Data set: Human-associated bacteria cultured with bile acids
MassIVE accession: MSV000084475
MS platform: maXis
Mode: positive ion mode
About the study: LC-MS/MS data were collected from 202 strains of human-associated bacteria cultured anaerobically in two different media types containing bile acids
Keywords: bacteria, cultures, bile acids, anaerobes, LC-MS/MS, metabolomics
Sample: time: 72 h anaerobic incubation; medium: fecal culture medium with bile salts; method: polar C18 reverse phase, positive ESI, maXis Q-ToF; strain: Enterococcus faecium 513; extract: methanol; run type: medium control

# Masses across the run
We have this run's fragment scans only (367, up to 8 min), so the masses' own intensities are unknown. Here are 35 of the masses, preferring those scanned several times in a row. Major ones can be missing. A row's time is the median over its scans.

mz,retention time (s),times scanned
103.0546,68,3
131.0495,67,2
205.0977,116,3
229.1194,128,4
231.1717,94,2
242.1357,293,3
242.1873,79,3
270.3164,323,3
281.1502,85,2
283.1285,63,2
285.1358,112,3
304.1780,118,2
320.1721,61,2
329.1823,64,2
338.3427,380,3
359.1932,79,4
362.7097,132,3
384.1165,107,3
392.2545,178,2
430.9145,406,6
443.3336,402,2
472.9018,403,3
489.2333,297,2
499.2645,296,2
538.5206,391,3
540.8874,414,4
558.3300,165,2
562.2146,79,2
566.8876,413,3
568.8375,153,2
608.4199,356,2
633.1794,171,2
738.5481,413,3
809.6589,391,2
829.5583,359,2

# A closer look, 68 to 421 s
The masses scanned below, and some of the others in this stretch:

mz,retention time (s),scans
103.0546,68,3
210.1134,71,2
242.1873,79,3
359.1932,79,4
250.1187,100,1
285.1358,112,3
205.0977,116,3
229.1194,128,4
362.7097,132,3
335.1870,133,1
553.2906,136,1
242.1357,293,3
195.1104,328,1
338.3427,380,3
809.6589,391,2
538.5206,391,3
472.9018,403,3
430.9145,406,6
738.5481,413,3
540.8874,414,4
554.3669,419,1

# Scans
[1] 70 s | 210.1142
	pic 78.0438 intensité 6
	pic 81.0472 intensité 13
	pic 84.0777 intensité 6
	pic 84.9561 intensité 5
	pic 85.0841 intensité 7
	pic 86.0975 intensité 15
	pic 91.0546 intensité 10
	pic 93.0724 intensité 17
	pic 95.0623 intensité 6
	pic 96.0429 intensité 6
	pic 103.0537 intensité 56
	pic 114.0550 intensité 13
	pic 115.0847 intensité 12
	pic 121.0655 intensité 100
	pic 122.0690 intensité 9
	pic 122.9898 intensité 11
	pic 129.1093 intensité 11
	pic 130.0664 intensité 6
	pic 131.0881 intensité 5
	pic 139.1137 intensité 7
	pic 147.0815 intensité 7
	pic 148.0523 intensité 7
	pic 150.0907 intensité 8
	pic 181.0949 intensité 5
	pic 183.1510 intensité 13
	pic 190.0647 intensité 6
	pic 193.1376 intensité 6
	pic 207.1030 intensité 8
Low-mass fragments fit 121.0655 C8H9O+, 114.0550 C5H8NO2+, 91.0546 C7H7+, 86.0975 C5H12N+. Formula: undetermined. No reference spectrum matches.

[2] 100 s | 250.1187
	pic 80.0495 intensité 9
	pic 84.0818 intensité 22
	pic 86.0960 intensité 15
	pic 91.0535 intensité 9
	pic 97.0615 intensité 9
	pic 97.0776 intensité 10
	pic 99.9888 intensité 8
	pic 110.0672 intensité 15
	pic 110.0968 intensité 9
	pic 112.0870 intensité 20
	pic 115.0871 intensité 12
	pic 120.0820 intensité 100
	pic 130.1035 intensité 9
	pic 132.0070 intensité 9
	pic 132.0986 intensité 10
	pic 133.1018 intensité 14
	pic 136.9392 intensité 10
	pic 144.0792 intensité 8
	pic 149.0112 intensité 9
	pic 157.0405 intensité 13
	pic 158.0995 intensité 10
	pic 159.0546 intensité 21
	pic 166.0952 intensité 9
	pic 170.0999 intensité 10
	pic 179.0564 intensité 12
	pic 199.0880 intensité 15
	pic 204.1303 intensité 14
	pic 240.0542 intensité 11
Tentative composition C12H16N3O3+. Confidence 0.55.
Fragment ions: 80.0495: C5H6N+ (C7H10N2O3 lost) | 84.0818: C5H10N+ (C7H6N2O3 lost) | 86.0960: C5H12N+ (C7H4N2O3 lost) | 110.0968: C7H12N+ (C5H4N2O3 lost) | 112.0870: C5H10N3+ (C7H6O3 lost) | 115.0871: C5H11N2O+ (C7H5NO2 lost) | 120.0820: C8H10N+ (C4H6N2O3 lost) | 133.1018: C10H13+ (C2H3N3O3 lost) | 157.0405: C9H5N2O+

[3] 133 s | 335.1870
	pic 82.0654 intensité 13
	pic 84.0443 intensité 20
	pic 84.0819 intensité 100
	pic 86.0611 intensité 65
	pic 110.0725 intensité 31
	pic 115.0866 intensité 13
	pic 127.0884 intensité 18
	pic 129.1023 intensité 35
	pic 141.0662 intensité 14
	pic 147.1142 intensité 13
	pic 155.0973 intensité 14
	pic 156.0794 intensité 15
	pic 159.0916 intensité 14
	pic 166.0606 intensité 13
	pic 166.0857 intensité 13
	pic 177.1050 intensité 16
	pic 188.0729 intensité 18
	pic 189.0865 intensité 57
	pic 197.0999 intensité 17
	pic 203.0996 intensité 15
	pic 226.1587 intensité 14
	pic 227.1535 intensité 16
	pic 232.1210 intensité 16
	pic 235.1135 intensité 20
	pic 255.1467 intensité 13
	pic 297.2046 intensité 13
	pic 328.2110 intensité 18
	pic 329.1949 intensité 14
Low-mass fragments fit 159.0916 C10H11N2+, 115.0866 C5H11N2O+, 86.0611 C4H8NO+, 84.0819 C5H10N+, 84.0443 C4H6NO+, 82.0654 C5H8N+. Formula: undetermined. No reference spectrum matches.

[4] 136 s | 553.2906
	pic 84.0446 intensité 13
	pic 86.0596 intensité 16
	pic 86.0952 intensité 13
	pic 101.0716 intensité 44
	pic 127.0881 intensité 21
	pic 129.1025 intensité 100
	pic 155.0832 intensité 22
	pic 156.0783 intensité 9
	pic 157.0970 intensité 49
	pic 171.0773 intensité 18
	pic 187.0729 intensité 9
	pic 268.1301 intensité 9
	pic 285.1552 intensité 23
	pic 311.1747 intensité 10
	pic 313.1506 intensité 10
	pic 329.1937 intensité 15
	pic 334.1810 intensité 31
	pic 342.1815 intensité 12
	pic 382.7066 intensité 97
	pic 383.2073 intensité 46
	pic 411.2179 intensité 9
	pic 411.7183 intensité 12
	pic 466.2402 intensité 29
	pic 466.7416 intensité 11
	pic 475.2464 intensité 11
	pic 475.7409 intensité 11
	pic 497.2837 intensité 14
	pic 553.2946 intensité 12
Losses from the precursor: C6H6 to 475.2464. Low-mass fragments fit 101.0716 C4H9N2O+, 86.0596 C4H8NO+, 84.0446 C4H6NO+. Formula: undetermined. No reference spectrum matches.

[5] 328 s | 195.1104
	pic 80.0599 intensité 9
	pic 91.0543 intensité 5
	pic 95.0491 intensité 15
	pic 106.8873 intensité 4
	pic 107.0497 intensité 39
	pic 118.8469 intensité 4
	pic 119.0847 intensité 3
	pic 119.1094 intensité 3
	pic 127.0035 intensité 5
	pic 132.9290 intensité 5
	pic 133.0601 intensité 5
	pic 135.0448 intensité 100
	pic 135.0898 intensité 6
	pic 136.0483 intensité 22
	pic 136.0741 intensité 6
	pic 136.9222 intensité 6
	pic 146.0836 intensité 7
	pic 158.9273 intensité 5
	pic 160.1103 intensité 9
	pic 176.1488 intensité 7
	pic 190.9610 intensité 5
Formula: undetermined. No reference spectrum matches.

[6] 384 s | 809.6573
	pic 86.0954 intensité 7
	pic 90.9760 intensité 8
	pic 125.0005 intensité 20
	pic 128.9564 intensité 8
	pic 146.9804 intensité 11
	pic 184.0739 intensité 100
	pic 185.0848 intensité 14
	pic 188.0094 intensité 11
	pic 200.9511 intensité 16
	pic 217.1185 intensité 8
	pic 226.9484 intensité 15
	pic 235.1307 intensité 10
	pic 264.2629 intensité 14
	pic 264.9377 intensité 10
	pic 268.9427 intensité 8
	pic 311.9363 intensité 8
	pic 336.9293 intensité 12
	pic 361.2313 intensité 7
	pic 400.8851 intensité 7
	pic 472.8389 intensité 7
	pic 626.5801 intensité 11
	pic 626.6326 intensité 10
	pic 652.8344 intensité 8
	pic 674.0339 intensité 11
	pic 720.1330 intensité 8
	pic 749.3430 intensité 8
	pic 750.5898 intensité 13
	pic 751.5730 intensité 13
Likely the lipid SM 42:4;O2 (C47H89N2O6P, [M+H]+). A better scan would help confirm this. Confidence 0.71.
Fragment ions: 125.0005: C2H6O4P+ | 184.0739: C5H15NO4P+

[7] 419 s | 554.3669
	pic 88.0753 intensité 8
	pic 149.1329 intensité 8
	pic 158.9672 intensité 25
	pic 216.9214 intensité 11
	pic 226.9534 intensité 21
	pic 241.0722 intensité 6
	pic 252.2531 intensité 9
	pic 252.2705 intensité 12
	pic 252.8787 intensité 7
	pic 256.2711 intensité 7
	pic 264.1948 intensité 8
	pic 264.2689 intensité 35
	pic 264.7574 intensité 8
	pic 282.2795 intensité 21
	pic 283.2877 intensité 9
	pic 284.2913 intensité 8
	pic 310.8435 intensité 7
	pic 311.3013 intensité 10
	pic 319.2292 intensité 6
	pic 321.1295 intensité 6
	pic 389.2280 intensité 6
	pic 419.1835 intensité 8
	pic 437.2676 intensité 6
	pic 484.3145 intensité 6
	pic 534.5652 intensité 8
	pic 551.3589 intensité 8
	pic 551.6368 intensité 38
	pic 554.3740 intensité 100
Low-mass fragments fit 149.1329 C11H17+, 88.0753 C4H10NO+. Formula: undetermined. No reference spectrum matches.

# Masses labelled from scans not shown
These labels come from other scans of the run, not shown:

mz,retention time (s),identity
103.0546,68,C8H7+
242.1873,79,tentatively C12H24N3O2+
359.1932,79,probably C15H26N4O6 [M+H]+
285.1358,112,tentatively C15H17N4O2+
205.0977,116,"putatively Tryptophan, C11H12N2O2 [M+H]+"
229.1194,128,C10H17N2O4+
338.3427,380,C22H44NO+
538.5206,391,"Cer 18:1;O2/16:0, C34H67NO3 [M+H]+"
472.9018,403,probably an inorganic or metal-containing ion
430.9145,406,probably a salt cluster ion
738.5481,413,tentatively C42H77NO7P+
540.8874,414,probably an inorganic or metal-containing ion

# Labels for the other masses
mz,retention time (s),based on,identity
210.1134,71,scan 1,unknown
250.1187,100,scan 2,tentatively C12H16N3O3+
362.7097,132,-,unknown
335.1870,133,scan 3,unknown
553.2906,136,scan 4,unknown
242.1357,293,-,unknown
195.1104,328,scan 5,unknown
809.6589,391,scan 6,"likely SM 42:4;O2, C47H89N2O6P [M+H]+"
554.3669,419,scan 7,unknown